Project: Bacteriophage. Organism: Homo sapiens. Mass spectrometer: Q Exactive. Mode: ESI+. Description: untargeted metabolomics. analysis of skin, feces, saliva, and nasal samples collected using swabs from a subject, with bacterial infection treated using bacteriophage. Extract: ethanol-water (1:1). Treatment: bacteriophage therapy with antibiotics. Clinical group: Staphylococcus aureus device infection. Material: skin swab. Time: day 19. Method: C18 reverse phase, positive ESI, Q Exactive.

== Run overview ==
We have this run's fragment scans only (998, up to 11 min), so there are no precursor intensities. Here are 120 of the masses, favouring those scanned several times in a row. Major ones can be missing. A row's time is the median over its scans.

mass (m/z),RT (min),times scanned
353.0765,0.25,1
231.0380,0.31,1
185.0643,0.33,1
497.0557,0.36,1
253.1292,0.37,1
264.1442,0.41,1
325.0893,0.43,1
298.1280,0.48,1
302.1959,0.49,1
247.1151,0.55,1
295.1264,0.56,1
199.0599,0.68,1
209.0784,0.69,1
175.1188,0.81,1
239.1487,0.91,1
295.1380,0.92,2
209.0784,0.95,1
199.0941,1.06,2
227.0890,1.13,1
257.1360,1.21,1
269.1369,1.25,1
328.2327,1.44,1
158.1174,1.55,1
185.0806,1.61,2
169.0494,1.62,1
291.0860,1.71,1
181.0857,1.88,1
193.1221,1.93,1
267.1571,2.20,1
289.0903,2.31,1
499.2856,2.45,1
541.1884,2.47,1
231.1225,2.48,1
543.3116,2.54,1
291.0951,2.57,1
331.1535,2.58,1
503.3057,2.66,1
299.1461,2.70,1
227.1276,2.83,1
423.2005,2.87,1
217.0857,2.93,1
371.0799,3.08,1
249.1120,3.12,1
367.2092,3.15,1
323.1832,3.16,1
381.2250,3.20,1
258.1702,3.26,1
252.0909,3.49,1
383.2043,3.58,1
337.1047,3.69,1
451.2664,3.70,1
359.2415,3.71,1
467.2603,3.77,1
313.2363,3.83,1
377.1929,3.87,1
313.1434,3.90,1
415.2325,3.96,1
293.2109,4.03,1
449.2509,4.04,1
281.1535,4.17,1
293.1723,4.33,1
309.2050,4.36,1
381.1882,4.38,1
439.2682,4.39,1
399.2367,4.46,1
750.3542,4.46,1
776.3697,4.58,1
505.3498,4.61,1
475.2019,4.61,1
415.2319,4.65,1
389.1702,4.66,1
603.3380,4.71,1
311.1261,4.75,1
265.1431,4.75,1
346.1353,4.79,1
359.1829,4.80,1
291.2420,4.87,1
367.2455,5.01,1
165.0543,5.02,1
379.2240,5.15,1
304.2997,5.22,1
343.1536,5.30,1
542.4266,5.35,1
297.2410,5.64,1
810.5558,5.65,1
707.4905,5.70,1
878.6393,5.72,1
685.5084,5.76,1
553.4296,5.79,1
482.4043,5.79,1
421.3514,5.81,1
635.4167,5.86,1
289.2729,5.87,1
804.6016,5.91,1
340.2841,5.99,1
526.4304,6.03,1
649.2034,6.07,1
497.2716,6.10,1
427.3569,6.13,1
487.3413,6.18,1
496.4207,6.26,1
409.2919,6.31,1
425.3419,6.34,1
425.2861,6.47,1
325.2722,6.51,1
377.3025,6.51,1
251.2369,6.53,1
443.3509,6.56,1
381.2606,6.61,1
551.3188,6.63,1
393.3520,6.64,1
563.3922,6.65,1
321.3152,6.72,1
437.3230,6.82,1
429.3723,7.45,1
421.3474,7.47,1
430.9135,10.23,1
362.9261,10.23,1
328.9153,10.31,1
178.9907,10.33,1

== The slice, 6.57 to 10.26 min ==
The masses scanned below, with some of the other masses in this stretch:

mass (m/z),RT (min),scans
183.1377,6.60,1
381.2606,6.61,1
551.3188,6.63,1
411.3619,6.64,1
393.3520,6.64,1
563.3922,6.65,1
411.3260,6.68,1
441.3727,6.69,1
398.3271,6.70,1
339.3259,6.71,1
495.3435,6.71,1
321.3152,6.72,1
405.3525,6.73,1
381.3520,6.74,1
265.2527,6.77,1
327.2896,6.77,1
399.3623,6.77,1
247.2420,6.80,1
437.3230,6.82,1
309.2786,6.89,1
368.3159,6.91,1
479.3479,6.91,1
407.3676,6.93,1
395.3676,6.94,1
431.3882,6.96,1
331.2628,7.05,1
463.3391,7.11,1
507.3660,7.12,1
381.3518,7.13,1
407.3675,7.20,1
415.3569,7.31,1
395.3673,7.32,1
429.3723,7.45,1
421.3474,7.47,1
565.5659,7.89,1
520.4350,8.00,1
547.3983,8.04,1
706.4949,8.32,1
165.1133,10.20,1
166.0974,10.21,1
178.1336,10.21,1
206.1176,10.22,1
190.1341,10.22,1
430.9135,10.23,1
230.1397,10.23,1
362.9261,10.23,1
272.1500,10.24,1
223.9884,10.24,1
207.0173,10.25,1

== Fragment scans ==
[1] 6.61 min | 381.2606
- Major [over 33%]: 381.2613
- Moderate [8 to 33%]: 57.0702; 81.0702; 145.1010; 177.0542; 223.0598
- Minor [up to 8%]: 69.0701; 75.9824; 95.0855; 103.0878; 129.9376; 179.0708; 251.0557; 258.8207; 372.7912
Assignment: Best ion formula, uncertain: C20H38NaO5+. This ion alone may not settle the call.

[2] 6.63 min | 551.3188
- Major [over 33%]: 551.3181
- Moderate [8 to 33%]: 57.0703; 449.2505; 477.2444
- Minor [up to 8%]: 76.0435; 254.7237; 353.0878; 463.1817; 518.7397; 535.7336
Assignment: Ion C28H48NaO9+, likely [M+Na]+ of C28H48O9; structure open. This ion alone may not settle the call.
Fragment ions:
  57.0703: C4H9+
  449.2505: C23H38NaO7+
  477.2444: C24H38NaO8+ (loss of C4H10O)
  551.3181: C28H48NaO9+ precursor

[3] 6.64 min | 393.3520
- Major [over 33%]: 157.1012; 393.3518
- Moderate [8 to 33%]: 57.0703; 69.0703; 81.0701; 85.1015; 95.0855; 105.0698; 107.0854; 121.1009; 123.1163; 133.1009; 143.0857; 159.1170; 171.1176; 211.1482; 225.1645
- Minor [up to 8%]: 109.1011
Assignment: Best ion formula, uncertain: C29H45+. This ion alone may not settle the call.
Fragment ions:
  57.0703: C4H9+
  69.0703: C5H9+
  81.0701: C6H9+
  85.1015: C6H13+
  95.0855: C7H11+
  105.0698: C8H9+
  107.0854: C8H11+
  109.1011: C8H13+
  121.1009: C9H13+
  123.1163: C9H15+
  133.1009: C10H13+
  143.0857: C11H11+
  157.1012: C12H13+
  159.1170: C12H15+
  171.1176: C13H15+
  211.1482: C16H19+
  225.1645: C17H21+
  393.3518: C29H45+ precursor

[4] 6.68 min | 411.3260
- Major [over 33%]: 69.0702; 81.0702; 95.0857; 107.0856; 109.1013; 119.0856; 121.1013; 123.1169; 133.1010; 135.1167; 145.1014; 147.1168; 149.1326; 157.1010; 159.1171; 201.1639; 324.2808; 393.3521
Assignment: Formula candidates: C28H43O2+, score 0.76. Under C28H43O2+: assigned ions: 201.1639 C15H21+, 159.1171 C12H15+, 157.1010 C12H13+, 149.1326 C11H17+, 147.1168 C11H15+, 145.1014 C11H13+, 135.1167 C10H15+, 133.1010 C10H13+, 123.1169 C9H15+, 121.1013 C9H13+, 119.0856 C9H11+, 109.1013 C8H13+, 107.0856 C8H11+, 95.0857 C7H11+, 81.0702 C6H9+, 69.0702 C5H9+.

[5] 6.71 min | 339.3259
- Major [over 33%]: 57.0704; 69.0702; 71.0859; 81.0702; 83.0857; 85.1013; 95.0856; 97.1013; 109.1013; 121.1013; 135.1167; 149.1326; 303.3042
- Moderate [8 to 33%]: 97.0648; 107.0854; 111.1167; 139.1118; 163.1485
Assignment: Ion C22H43O2+, likely [M+H-H2O]+ of C22H44O3; structure open. Likely class: Fatty Acyls.
Fragment ions:
  57.0704: C4H9+
  69.0702: C5H9+
  71.0859: C5H11+
  81.0702: C6H9+
  83.0857: C6H11+
  85.1013: C6H13+
  95.0856: C7H11+
  97.0648: C6H9O+
  97.1013: C7H13+
  107.0854: C8H11+
  109.1013: C8H13+
  111.1167: C8H15+
  121.1013: C9H13+
  135.1167: C10H15+
  139.1118: C9H15O+
  149.1326: C11H17+
  163.1485: C12H19+
  303.3042: C22H39+ (loss of 2 H2O)

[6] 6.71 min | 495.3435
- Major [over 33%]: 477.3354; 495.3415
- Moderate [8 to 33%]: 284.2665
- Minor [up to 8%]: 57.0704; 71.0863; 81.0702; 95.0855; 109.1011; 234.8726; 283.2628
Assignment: The ion is C30H48NaO4+. A better scan would help confirm this.

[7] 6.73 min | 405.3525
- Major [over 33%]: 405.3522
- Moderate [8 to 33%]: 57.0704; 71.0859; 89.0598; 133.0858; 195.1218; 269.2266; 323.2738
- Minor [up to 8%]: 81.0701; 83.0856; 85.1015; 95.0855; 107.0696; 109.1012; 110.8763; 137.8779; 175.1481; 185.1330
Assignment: Low-mass fragments fit 133.0858 C6H13O3+, 109.1012 C8H13+, 95.0855 C7H11+, 89.0598 C4H9O2+, 85.1015 C6H13+, 83.0856 C6H11+, 81.0701 C6H9+, 71.0859 C5H11+.

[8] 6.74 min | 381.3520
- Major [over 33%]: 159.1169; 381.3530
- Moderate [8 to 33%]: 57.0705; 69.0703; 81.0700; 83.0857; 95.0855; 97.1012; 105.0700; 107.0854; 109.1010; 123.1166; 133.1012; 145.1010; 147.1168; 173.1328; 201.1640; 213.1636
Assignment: Ion C28H45+, likely [M+H-2H2O]+ of C28H48O2; structure open.
Fragment ions:
  57.0705: C4H9+
  69.0703: C5H9+
  81.0700: C6H9+
  83.0857: C6H11+
  95.0855: C7H11+
  97.1012: C7H13+
  105.0700: C8H9+
  107.0854: C8H11+
  109.1010: C8H13+
  123.1166: C9H15+
  133.1012: C10H13+
  145.1010: C11H13+
  147.1168: C11H15+
  159.1169: C12H15+
  173.1328: C13H17+
  201.1640: C15H21+
  213.1636: C16H21+
  381.3530: C28H45+ precursor

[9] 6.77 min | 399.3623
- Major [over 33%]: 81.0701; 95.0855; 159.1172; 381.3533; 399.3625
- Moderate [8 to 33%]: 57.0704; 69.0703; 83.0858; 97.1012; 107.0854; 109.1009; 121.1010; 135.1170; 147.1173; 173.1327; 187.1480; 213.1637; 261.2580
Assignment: Appears at about the same time as scan 8, and together they fit one molecule, C28H48O2, as [M+H-2H2O]+ there and [M+H-H2O]+ here. That would make the ion C28H47O+.
Fragment ions:
  57.0704: C4H9+
  69.0703: C5H9+
  81.0701: C6H9+
  83.0858: C6H11+
  95.0855: C7H11+
  97.1012: C7H13+
  107.0854: C8H11+
  109.1009: C8H13+
  121.1010: C9H13+
  135.1170: C10H15+
  147.1173: C11H15+
  159.1172: C12H15+
  173.1327: C13H17+
  187.1480: C14H19+
  213.1637: C16H21+
  261.2580: C19H33+
  399.3625: C28H47O+ precursor

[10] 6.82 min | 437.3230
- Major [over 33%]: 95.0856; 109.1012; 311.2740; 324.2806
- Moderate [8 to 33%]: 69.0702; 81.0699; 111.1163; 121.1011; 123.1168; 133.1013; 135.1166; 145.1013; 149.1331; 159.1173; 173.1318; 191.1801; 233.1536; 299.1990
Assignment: Low-mass fragments fit 145.1013 C11H13+, 135.1166 C10H15+, 133.1013 C10H13+, 123.1168 C9H15+, 121.1011 C9H13+, 111.1163 C8H15+, 109.1012 C8H13+, 95.0856 C7H11+, 81.0699 C6H9+, 69.0702 C5H9+. Formula candidates: C30H45S+, score 0.21.

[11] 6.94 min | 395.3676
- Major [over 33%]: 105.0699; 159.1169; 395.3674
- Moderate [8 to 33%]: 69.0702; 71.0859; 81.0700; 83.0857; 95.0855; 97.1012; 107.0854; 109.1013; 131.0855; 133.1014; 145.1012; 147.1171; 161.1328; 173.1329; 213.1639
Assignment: Ion C29H47+, likely [M+H-2H2O]+ of C29H50O2; structure open. Likely class: Steroids and steroid derivatives.
Fragment ions:
  69.0702: C5H9+
  71.0859: C5H11+
  81.0700: C6H9+
  83.0857: C6H11+
  95.0855: C7H11+
  97.1012: C7H13+
  105.0699: C8H9+
  107.0854: C8H11+
  109.1013: C8H13+
  131.0855: C10H11+
  133.1014: C10H13+
  145.1012: C11H13+
  147.1171: C11H15+
  159.1169: C12H15+
  161.1328: C12H17+
  173.1329: C13H17+
  213.1639: C16H21+
  395.3674: C29H47+ precursor

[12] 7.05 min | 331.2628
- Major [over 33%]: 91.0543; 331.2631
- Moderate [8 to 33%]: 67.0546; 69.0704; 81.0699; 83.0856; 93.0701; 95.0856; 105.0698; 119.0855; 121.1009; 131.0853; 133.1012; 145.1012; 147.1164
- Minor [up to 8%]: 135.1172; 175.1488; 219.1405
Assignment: Ion C22H35O2+, likely [M+H]+ of C22H34O2; structure open. Likely class: Fatty Acyls.
Fragment ions:
  67.0546: C5H7+
  69.0704: C5H9+
  81.0699: C6H9+
  83.0856: C6H11+
  91.0543: C7H7+
  93.0701: C7H9+
  95.0856: C7H11+
  105.0698: C8H9+
  119.0855: C9H11+
  121.1009: C9H13+
  131.0853: C10H11+
  133.1012: C10H13+
  135.1172: C10H15+
  145.1012: C11H13+
  147.1164: C11H15+
  175.1488: C13H19+
  331.2631: C22H35O2+ precursor

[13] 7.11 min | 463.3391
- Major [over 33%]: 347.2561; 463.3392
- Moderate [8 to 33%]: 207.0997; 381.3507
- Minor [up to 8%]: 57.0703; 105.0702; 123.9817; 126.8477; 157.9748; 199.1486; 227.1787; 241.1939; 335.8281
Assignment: Low-mass fragments fit 105.0702 C8H9+, 57.0703 C4H9+. Formula candidates: C26H48NaO5+, score 0.13.

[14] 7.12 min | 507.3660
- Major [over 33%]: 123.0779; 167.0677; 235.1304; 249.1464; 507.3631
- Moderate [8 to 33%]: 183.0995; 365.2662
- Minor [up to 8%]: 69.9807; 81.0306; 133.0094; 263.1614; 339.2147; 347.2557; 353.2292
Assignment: Best ion formula, uncertain: C28H52NaO6+.
Fragment ions:
  123.0779: C6H12NaO+
  167.0677: C7H12NaO3+
  183.0995: C8H16NaO3+
  235.1304: C12H20NaO3+
  249.1464: C13H22NaO3+
  263.1614: C14H24NaO3+
  339.2147: C17H32NaO5+
  347.2557: C20H36NaO3+
  353.2292: C18H34NaO5+
  365.2662: C20H38NaO4+
  507.3631: C28H52NaO6+ precursor

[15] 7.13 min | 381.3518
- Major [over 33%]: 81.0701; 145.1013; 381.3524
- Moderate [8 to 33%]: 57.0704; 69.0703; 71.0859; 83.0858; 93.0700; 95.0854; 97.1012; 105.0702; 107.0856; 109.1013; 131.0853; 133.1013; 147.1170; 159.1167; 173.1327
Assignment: Ion C28H45+, likely [M+H-2H2O]+ of C28H48O2; structure open. Likely class: Steroids and steroid derivatives.
Fragment ions:
  57.0704: C4H9+
  69.0703: C5H9+
  71.0859: C5H11+
  81.0701: C6H9+
  83.0858: C6H11+
  93.0700: C7H9+
  95.0854: C7H11+
  97.1012: C7H13+
  105.0702: C8H9+
  107.0856: C8H11+
  109.1013: C8H13+
  131.0853: C10H11+
  133.1013: C10H13+
  145.1013: C11H13+
  147.1170: C11H15+
  159.1167: C12H15+
  173.1327: C13H17+
  381.3524: C28H45+ precursor

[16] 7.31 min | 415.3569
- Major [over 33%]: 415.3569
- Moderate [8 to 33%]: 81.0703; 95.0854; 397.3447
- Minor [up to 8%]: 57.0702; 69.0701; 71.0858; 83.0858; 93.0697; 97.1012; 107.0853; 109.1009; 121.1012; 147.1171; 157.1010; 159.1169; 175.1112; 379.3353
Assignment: Ion C28H47O2+, likely [M+H]+ of C28H46O2; structure open. Likely class: Steroids and steroid derivatives.
Fragment ions:
  57.0702: C4H9+
  69.0701: C5H9+
  71.0858: C5H11+
  81.0703: C6H9+
  83.0858: C6H11+
  93.0697: C7H9+
  95.0854: C7H11+
  97.1012: C7H13+
  107.0853: C8H11+
  109.1009: C8H13+
  121.1012: C9H13+
  147.1171: C11H15+
  157.1010: C12H13+
  159.1169: C12H15+
  175.1112: C12H15O+
  379.3353: C28H43+ (loss of 2 H2O)
  415.3569: C28H47O2+ precursor
Ranked candidates for C28H46O2 [M+H]+:
  7-Ketocampesterol, CC(C)C(C)CCC(C)C1CCC2C3C(=O)C=C4CC(O)CCC4(C)C3CCC12C: 0.12
  CC(C)C(C)CCC(C)C1CCC2C3C(C=O)=C4CC(O)CCC4(C)C3CCC12C: 0.10
  5a-Campestan-3,6-dion, CC(C)C(C)CCC(C)C1CCC2C3CC(=O)C4CC(=O)CCC4(C)C3CCC12C: 0.04
  CCC(CCCC1CCC2C3C(=O)C=C4CC(O)CCC4(C)C3CCC12C)C(C)C: 0.04
  CC(CCCC(C)(C)C)C1CCC2C3C(=O)C=C4CC(O)CCC4(C)C3CCC12C: 0.03
  not listed: 0.67

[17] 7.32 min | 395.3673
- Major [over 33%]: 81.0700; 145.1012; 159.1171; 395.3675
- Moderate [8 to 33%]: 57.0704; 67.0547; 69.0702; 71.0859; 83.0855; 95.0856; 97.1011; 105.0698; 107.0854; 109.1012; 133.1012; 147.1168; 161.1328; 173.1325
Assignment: Ion C29H47+, likely [M+H-2H2O]+ of C29H50O2; structure open. Likely class: Steroids and steroid derivatives.
Fragment ions:
  57.0704: C4H9+
  67.0547: C5H7+
  69.0702: C5H9+
  71.0859: C5H11+
  81.0700: C6H9+
  83.0855: C6H11+
  95.0856: C7H11+
  97.1011: C7H13+
  105.0698: C8H9+
  107.0854: C8H11+
  109.1012: C8H13+
  133.1012: C10H13+
  145.1012: C11H13+
  147.1168: C11H15+
  159.1171: C12H15+
  161.1328: C12H17+
  173.1325: C13H17+
  395.3675: C29H47+ precursor

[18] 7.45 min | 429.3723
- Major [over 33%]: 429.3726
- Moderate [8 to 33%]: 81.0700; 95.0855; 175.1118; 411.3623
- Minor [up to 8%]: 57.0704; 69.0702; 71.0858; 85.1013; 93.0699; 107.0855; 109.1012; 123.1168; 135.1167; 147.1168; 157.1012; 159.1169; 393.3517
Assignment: [M+H]+ of C29H48O2; a weak lead is CCC(CCC(C)C1CCC2C3C(=O)C=C4CC(O)CCC4(C)C3CCC12C)C(C)C or something close to it. Likely class: Steroids and steroid derivatives.
Fragment ions:
  57.0704: C4H9+
  69.0702: C5H9+
  71.0858: C5H11+
  81.0700: C6H9+
  85.1013: C6H13+
  93.0699: C7H9+
  95.0855: C7H11+
  107.0855: C8H11+
  109.1012: C8H13+
  123.1168: C9H15+
  135.1167: C10H15+
  147.1168: C11H15+
  157.1012: C12H13+
  159.1169: C12H15+
  175.1118: C12H15O+
  393.3517: C29H45+ (loss of 2 H2O)
  411.3623: C29H47O+ (loss of H2O)
  429.3726: C29H49O2+ precursor
Ranked candidates for C29H48O2 [M+H]+:
  CCC(CCC(C)C1CCC2C3C(=O)C=C4CC(O)CCC4(C)C3CCC12C)C(C)C: 0.29
  Stigmastane-3,6-dione, CCC(CCC(C)C1CCC2C3CC(=O)C4CC(=O)CCC4(C)C3CCC12C)C(C)C: 0.08
  CCC(CCC(C)C1CCC2C3C(C=O)=C4CC(O)CCC4(C)C3CCC12C)C(C)C: 0.04
  CCC(CCC(C)C1CCC2C3C(=O)C(=O)C4CCCCC4(C)C3CCC12C)C(C)C: 0.03
  not listed: 0.56

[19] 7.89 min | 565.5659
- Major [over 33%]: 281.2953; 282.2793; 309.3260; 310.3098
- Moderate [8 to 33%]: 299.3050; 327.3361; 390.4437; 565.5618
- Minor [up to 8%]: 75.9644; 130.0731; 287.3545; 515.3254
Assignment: Likely N-[2-(hexadecanoylamino)ethyl]octadecanamide, CCCCCCCCCCCCCCCCCC(=O)NCCNC(=O)CCCCCCCCCCCCCCC or a close isomer (C36H72N2O2, [M+H]+). Likely class: Fatty Acyls.
Fragment ions:
  281.2953: C18H37N2+
  282.2793: C18H36NO+
  299.3050: C18H39N2O+
  309.3260: C20H41N2+
  310.3098: C20H40NO+
  327.3361: C20H43N2O+
  565.5618: C36H73N2O2+ precursor

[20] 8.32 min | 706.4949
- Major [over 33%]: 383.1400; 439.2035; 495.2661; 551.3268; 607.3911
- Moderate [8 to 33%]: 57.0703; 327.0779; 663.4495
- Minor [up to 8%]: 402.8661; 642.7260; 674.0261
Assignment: Low-mass fragments fit 57.0703 C4H9+. Formula candidates: C44H69NO4P+, score 0.22.

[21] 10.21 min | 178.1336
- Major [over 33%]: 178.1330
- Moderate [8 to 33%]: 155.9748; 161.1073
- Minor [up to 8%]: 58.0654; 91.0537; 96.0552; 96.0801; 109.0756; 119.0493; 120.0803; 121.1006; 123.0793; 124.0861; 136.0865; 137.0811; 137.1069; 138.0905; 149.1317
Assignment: Best ion formula, uncertain: C10H16N3+.
Fragment ions:
  58.0654: C3H8N+
  91.0537: C7H7+ (loss of C3H9N3)
  96.0552: C4H6N3+ (loss of C6H10)
  96.0801: C6H10N+ (loss of C4H6N2)
  109.0756: C6H9N2+ (loss of C4H7N)
  120.0803: C8H10N+ (loss of C2H6N2)
  121.1006: C9H13+ (loss of CH3N3)
  123.0793: C6H9N3+•
  124.0861: C6H10N3+ (loss of C4H6)
  136.0865: C7H10N3+ (loss of C3H6)
  137.1069: C8H13N2+ (loss of C2H3N)
  161.1073: C10H13N2+ (loss of NH3)
  178.1330: C10H16N3+ precursor

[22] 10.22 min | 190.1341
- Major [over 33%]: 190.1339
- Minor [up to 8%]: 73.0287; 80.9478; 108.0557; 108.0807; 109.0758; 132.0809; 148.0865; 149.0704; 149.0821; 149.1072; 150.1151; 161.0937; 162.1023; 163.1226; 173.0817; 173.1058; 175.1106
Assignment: Best ion formula, uncertain: C11H16N3+.
Fragment ions:
  108.0557: C5H6N3+ (loss of C6H10)
  108.0807: C7H10N+ (loss of C4H6N2)
  109.0758: C6H9N2+ (loss of C5H7N)
  132.0809: C9H10N+ (loss of C2H6N2)
  148.0865: C8H10N3+ (loss of C3H6)
  149.1072: C9H13N2+ (loss of C2H3N)
  150.1151: C9H14N2+•
  161.0937: C9H11N3+•
  162.1023: C9H12N3+ (loss of C2H4)
  163.1226: C10H15N2+ (loss of HCN)
  175.1106: C10H13N3+•
  190.1339: C11H16N3+ precursor

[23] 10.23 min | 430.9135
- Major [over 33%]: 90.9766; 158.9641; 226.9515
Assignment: Reads as salt cluster ion.

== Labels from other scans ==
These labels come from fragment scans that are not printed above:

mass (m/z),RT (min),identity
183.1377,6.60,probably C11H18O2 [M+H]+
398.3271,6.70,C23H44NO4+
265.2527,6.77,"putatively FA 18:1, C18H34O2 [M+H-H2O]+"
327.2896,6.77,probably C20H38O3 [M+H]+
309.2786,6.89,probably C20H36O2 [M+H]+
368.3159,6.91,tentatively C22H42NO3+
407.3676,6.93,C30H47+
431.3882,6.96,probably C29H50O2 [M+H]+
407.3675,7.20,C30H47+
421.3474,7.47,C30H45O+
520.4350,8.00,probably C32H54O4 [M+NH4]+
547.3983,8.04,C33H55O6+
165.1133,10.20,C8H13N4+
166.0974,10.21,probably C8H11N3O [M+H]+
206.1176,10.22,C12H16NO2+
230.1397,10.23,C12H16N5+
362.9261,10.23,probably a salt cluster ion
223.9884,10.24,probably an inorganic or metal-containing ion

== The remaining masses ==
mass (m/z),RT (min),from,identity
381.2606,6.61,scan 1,tentatively C20H38NaO5+
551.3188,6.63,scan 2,probably C28H48O9 [M+Na]+
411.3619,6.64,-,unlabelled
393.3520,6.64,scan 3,tentatively C29H45+
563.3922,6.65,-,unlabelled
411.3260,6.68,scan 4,unlabelled
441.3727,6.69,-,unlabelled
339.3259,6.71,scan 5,probably C22H44O3 [M+H-H2O]+
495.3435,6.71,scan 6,probably C30H48NaO4+
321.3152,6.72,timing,probably [M+H-2H2O]+ of the molecule that gives 339.3259 (C22H44O3)
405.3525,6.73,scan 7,unlabelled
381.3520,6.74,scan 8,probably C28H48O2 [M+H-2H2O]+
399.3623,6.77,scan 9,C28H47O+
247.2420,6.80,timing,probably [M+H-2H2O]+ of the molecule that gives 265.2527 (putatively FA 18:1)
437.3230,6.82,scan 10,unlabelled
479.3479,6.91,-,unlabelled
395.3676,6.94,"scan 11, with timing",probably [M+H-2H2O]+ of the molecule that gives 431.3882 (C29H50O2)
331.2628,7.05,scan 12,probably C22H34O2 [M+H]+
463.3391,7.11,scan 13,unlabelled
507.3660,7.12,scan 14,tentatively C28H52NaO6+
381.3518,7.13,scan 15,probably C28H48O2 [M+H-2H2O]+
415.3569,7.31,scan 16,probably C28H46O2 [M+H]+
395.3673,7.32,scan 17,probably C29H50O2 [M+H-2H2O]+
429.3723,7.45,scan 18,"tentatively CCC(CCC(C)C1CCC2C3C(=O)C=C4CC(O)CCC4(C)C3CCC12C)C(C)C or an isomer, C29H48O2 [M+H]+"
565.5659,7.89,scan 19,"likely N-[2-(hexadecanoylamino)ethyl]octadecanamide or an isomer, C36H72N2O2 [M+H]+, usually a lab contaminant"
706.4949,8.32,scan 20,unlabelled
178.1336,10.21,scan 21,tentatively C10H16N3+
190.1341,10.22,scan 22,tentatively C11H16N3+
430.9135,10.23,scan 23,probably a salt cluster ion
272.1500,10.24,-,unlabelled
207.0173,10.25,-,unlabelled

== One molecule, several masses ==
- At 6.71 min, 2 masses probably come from one molecule, C22H44O3: 339.3259 [M+H-H2O]+ and 321.3152 [M+H-2H2O]+.
- At 6.77 min, 2 masses probably come from one molecule, putatively FA 18:1 (C18H34O2): 265.2527 [M+H-H2O]+ and 247.2420 [M+H-2H2O]+.
- At 6.96 min, 2 masses probably come from one molecule, C29H50O2: 431.3882 [M+H]+ and 395.3676 [M+H-2H2O]+.